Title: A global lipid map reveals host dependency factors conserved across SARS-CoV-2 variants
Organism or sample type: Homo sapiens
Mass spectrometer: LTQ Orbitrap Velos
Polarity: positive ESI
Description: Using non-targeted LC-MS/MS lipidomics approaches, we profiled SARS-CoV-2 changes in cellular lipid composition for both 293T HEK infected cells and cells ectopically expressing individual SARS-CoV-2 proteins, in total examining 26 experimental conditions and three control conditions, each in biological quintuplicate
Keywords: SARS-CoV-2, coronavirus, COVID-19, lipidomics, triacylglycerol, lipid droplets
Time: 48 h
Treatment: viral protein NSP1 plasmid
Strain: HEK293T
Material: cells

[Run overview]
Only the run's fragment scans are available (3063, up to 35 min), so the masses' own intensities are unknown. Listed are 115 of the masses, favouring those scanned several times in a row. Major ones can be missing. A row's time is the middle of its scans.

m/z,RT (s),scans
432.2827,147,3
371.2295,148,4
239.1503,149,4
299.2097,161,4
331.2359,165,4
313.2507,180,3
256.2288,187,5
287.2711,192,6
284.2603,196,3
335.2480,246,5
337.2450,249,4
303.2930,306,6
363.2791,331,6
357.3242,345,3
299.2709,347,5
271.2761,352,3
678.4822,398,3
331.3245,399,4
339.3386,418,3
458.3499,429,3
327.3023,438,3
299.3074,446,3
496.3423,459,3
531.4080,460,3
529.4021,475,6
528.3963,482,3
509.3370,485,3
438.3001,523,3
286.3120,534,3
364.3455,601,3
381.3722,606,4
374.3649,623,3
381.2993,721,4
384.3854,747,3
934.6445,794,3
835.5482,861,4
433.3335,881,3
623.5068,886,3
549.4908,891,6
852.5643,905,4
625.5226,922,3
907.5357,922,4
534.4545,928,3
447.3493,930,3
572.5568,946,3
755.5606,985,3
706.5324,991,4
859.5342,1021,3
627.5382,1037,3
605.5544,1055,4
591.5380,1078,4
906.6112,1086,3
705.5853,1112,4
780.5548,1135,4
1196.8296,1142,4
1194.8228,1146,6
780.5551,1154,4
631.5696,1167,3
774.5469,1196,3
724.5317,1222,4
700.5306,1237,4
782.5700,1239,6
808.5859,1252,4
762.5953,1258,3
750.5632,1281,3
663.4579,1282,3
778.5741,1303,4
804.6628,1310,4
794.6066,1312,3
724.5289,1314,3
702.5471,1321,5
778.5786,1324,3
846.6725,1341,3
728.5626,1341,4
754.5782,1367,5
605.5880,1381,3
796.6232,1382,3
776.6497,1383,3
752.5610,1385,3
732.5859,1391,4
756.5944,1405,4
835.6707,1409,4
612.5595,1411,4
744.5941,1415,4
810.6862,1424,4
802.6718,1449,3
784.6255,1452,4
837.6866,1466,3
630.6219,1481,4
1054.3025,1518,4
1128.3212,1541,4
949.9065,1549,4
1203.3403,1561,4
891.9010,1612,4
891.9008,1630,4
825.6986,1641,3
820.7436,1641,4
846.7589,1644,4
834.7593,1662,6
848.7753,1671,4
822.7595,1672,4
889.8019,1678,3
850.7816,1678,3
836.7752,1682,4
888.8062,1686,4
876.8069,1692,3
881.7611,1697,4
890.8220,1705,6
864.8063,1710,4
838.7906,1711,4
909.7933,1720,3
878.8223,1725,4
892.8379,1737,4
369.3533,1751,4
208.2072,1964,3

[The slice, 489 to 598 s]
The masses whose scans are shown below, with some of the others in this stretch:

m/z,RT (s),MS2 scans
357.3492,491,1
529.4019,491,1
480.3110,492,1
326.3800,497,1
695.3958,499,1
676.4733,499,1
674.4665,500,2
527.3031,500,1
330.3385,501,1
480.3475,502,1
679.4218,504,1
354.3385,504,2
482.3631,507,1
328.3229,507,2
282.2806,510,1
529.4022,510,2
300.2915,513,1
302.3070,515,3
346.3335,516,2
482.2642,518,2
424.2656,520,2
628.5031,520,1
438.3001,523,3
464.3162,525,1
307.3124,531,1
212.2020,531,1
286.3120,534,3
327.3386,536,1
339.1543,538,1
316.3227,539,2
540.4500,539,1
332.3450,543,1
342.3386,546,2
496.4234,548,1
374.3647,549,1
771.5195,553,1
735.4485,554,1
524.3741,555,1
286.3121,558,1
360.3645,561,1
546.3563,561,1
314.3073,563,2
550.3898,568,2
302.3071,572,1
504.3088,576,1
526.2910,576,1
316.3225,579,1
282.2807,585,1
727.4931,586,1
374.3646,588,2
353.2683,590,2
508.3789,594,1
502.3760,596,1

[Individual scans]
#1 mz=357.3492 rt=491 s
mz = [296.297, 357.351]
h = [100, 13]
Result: Ion C21H45N2O2+, likely [M+H]+ of C21H44N2O2; structure open. A better scan would help confirm this. Confidence 0.91.
Candidates for C21H44N2O2 [M+H]+, with the chance of each: 0.45 3-(hexadecanoylamino)-N,N-dimethylpropan-1-amine oxide, CCCCCCCCCCCCCCCC(=O)NCCC[N+](C)(C)[O-]; 0.55 something else
Peak formulas, by exact mass: m/z 357.351 C21H45N2O2+ (precursor); m/z 296.297 C19H38NO+

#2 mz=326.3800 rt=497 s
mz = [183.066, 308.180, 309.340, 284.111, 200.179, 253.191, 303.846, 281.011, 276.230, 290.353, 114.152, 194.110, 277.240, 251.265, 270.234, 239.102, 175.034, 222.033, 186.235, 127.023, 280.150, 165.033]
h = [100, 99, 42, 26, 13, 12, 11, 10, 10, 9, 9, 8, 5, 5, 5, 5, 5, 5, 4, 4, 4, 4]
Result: Ion formula probably C22H48N+. Some main peaks are unassigned, so the spectrum may be mixed.

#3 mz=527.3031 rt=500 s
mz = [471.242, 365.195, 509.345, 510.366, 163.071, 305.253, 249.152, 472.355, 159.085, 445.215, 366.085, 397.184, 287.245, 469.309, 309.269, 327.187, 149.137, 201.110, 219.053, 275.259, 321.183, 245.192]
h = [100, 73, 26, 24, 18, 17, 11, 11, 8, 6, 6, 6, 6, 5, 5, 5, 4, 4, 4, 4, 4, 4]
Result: Ion formula probably C31H43O7+. A better scan would help confirm this.

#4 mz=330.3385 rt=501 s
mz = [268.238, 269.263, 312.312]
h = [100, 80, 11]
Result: Ion formula probably C20H44NO2+. Some main peaks are unassigned, so the spectrum may be mixed.

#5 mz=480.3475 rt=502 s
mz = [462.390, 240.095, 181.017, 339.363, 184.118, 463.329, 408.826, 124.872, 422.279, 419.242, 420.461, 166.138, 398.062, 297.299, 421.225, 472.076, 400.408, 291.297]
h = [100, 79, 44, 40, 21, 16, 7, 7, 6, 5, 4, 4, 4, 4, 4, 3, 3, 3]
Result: Ion formula probably C24H51NO6P+.

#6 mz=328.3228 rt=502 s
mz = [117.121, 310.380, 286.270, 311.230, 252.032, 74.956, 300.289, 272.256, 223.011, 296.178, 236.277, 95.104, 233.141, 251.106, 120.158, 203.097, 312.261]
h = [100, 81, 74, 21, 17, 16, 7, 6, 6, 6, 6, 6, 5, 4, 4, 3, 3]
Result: Ion formula C20H42NO2+; adduct and structure open. Some main peaks are unassigned, so the spectrum may be mixed.

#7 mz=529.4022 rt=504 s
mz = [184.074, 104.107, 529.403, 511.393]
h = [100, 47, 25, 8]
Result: Formula only (level 4): ion C32H53N2O4+; adduct uncertain.
Peak formulas, by exact mass: m/z 529.403 C32H53N2O4+ (precursor); m/z 511.393 C32H51N2O3+; m/z 104.107 C5H14NO+

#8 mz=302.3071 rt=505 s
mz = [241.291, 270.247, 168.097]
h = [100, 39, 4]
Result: Ion formula C18H40NO2+; adduct and structure open. Confidence 0.98.
Peak formulas, by exact mass: m/z 241.291 C17H37+

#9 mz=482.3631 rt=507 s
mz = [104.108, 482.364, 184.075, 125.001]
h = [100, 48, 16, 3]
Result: Likely the lipid LPC O-16:0 (C24H52NO6P, [M+H]+). Confidence 0.84.
Peak formulas, by exact mass: m/z 482.364 C24H53NO6P+ (precursor); m/z 184.075 C5H15NO4P+; m/z 104.108 C5H14NO+

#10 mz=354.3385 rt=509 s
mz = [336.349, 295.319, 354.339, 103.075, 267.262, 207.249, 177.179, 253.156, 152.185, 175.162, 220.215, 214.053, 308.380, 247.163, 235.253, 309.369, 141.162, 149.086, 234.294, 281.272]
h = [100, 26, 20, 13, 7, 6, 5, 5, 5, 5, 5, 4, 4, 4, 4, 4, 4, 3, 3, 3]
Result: Ion formula probably C22H44NO2+. A better scan would help confirm this. Some main peaks are unassigned, so the spectrum may be mixed.

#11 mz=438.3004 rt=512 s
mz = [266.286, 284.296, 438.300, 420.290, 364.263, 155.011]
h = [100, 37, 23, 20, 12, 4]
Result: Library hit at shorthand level: LPE O-16:1 | C21H44NO6P | [M+H]+. Double-bond position and branching are not determined.
Peak formulas, by exact mass: m/z 438.300 C21H45NO6P+ (precursor); m/z 420.290 C21H43NO5P+; m/z 364.263 C18H39NO4P+; m/z 284.296 C18H38NO+; m/z 266.286 C18H36N+; m/z 155.011 C3H8O5P+

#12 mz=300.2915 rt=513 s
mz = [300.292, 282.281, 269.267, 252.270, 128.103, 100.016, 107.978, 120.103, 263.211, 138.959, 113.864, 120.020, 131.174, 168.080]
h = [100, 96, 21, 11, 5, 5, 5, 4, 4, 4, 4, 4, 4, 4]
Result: Ion C18H38NO2+, likely [M+H]+ of C18H37NO2; structure open. Confidence 0.95.
Peak formulas, by exact mass: m/z 300.292 C18H38NO2+ (precursor); m/z 282.281 C18H36NO+; m/z 252.270 C17H34N+; m/z 120.103 C5H14NO2+

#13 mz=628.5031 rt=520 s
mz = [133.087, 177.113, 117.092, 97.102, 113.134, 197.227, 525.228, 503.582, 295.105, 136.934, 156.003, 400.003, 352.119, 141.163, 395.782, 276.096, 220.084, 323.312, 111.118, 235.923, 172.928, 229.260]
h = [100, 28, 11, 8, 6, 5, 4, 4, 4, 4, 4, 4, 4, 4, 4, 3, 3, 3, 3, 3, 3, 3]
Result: Ion C32H70NO10+, likely [M+NH4]+ of C32H66O10; structure open. Confidence 0.93.
Candidates for C32H66O10 [M+NH4]+, with the chance of each: 0.48 CCCCCCCCCCCCCCOCCOCCOCCOCCOCCOCCOCCOCCOCCO; 0.52 something else
Peak formulas, by exact mass: m/z 197.227 C14H29+; m/z 177.113 C8H17O4+; m/z 133.087 C6H13O3+; m/z 117.092 C6H13O2+; m/z 113.134 C8H17+; m/z 97.102 C7H13+

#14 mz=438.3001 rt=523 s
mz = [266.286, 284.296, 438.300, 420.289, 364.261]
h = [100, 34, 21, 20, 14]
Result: C21H44NO6P, seen as [M+H]+: LPE O-16:1. Double-bond position and branching are not determined.
Peak formulas, by exact mass: m/z 438.300 C21H45NO6P+ (precursor); m/z 420.289 C21H43NO5P+; m/z 284.296 C18H38NO+; m/z 266.286 C18H36N+

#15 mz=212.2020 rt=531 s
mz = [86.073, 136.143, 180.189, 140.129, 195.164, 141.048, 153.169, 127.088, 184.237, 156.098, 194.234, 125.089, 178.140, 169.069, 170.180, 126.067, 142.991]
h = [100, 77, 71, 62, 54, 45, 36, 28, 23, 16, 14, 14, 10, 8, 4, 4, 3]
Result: Ion formula C13H26NO+; adduct and structure open. Some main peaks are unassigned, so the spectrum may be mixed.

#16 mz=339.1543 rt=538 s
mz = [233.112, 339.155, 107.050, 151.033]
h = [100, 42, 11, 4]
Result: Ion C20H23N2OS+, likely [M+H]+ of C20H22N2OS; structure open. Confidence 0.99.
Peak formulas, by exact mass: m/z 339.155 C20H23N2OS+ (precursor); m/z 233.112 C13H17N2S+; m/z 107.050 C7H7O+

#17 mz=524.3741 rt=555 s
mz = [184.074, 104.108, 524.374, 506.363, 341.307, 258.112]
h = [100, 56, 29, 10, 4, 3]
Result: [M+H]+ of LPC 18:0, C26H54NO7P (rule-based lipid annotation). The spectrum gives chain length, not branching or attachment site.
Peak formulas, by exact mass: m/z 524.374 C26H55NO7P+ (precursor); m/z 506.363 C26H53NO6P+; m/z 184.074 C5H15NO4P+; m/z 104.108 C5H14NO+

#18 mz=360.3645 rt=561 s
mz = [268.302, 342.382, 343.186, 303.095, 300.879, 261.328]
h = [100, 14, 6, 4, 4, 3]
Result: Ion formula C25H46N+; adduct and structure open. Confidence 1.00.
Peak formulas, by exact mass: m/z 268.302 C18H38N+

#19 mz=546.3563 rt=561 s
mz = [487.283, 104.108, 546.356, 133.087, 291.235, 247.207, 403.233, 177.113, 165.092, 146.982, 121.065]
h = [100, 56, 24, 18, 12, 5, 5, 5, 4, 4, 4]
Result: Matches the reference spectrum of LPC 18:0: C26H54NO7P, ion [M+Na]+. The spectrum gives chain length, not branching or attachment site.
Peak formulas, by exact mass: m/z 546.356 C26H54NNaO7P+ (precursor); m/z 487.283 C23H45NaO7P+; m/z 291.235 C19H31O2+; m/z 146.982 C2H5NaO4P+; m/z 104.108 C5H14NO+

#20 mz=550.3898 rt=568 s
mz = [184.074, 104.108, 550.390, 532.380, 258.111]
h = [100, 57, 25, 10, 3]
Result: lysophosphatidylcholine; LPC 20:1; C28H56NO7P; [M+H]+. Double-bond position and branching are not determined.
Peak formulas, by exact mass: m/z 550.390 C28H57NO7P+ (precursor); m/z 532.380 C28H55NO6P+; m/z 184.074 C5H15NO4P+; m/z 104.108 C5H14NO+

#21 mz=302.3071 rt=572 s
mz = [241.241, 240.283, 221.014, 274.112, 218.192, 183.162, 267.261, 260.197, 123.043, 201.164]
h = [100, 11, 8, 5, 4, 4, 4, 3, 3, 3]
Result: Ion formula C18H40NO2+; adduct and structure open. Confidence 0.95.

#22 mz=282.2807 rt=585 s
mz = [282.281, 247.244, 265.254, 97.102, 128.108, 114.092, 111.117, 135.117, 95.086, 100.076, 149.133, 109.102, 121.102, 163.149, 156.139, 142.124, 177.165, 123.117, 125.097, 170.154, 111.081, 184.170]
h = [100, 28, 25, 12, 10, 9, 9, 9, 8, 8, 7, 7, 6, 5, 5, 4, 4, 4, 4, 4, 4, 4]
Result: Lipid FA 18:1 amide (C18H35NO, [M+H]+), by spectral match. The chain is known only by its carbons and double bonds.
Peak formulas, by exact mass: m/z 282.281 C18H36NO+ (precursor); m/z 265.254 C18H33O+; m/z 247.244 C18H31+; m/z 184.170 C11H22NO+; m/z 170.154 C10H20NO+; m/z 156.139 C9H18NO+; m/z 149.133 C11H17+; m/z 142.124 C8H16NO+; m/z 135.117 C10H15+; m/z 128.108 C7H14NO+; m/z 125.097 C8H13O+; m/z 123.117 C9H15+; m/z 121.102 C9H13+; m/z 114.092 C6H12NO+; m/z 111.117 C8H15+; m/z 111.081 C7H11O+; m/z 109.102 C8H13+; m/z 100.076 C5H10NO+; m/z 97.102 C7H13+; m/z 95.086 C7H11+

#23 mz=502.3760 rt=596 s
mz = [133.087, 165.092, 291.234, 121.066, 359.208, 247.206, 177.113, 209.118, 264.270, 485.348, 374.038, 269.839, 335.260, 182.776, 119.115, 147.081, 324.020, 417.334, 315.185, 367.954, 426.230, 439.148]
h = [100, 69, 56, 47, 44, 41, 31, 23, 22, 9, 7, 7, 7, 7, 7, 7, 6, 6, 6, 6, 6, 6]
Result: Ion formula C27H52NO7+; adduct and structure open. Confidence 1.00.
Peak formulas, by exact mass: m/z 485.348 C27H49O7+; m/z 359.208 C18H31O7+; m/z 264.270 C18H34N+; m/z 247.206 C17H27O+; m/z 209.118 C12H17O3+; m/z 165.092 C10H13O2+; m/z 147.081 C10H11O+; m/z 121.066 C8H9O+

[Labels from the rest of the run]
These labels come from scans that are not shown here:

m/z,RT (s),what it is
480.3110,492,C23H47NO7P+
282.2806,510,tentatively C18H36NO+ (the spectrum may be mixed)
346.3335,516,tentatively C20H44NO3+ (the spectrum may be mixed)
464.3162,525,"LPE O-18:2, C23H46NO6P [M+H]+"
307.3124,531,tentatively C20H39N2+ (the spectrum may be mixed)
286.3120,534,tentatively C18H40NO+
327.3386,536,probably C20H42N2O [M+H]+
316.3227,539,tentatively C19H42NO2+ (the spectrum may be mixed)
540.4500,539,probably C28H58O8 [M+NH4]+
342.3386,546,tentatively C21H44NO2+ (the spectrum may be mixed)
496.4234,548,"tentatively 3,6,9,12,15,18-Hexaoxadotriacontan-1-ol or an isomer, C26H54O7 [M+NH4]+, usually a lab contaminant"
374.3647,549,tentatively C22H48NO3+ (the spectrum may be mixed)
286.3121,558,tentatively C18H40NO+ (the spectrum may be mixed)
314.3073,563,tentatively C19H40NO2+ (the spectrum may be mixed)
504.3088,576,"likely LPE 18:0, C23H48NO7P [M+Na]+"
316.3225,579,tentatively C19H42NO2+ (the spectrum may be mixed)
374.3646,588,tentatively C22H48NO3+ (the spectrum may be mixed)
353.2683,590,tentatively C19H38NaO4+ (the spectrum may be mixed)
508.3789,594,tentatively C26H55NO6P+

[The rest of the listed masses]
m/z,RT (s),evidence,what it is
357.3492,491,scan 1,probably C21H44N2O2 [M+H]+
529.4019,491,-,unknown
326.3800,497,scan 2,tentatively C22H48N+ (the spectrum may be mixed)
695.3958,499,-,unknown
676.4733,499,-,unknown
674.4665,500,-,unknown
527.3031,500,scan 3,tentatively C31H43O7+
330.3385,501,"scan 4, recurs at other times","tentatively C20H44NO2+ (the spectrum may be mixed) (perhaps background, or a peak's tail)"
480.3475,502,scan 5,tentatively C24H51NO6P+
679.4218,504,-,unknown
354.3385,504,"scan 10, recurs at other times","tentatively C22H44NO2+ (the spectrum may be mixed) (perhaps background, or a peak's tail)"
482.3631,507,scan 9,"likely LPC O-16:0, C24H52NO6P [M+H]+"
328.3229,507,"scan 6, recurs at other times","probably C20H42NO2+ (the spectrum may be mixed) (perhaps background, or a peak's tail)"
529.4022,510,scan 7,C32H53N2O4+
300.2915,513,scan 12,probably C18H37NO2 [M+H]+
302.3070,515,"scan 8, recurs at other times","C18H40NO2+ (perhaps background, or a peak's tail)"
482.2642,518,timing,probably [M+2Na-H]+ of the molecule that gives 438.3001 (putatively LPE O-16:1)
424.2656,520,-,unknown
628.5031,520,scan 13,probably C32H66O10 [M+NH4]+
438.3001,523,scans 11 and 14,"putatively LPE O-16:1, C21H44NO6P [M+H]+"
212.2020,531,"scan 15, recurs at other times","probably C13H26NO+ (the spectrum may be mixed) (perhaps background, or a peak's tail)"
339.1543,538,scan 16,probably C20H22N2OS [M+H]+
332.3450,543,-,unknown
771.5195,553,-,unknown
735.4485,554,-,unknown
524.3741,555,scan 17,"LPC 18:0, C26H54NO7P [M+H]+"
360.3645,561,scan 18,C25H46N+
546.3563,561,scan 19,"putatively LPC 18:0, C26H54NO7P [M+Na]+"
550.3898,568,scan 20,"LPC 20:1, C28H56NO7P [M+H]+"
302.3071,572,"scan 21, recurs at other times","C18H40NO2+ (perhaps background, or a peak's tail)"
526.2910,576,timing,probably [M+2Na-H]+ of the molecule that gives 504.3088 (likely LPE 18:0)
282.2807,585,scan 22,"putatively FA 18:1 amide, C18H35NO [M+H]+, usually a lab contaminant"
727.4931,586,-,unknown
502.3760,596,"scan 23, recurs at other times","C27H52NO7+ (perhaps background, or a peak's tail)"

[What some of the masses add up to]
- At 523 s, 2 masses probably come from one molecule, putatively LPE O-16:1 (C21H44NO6P): 438.3001 [M+H]+ and 482.2642 [M+2Na-H]+.
- At 576 s, 2 masses probably come from one molecule, likely LPE 18:0 (C23H48NO7P): 504.3088 [M+Na]+ and 526.2910 [M+2Na-H]+.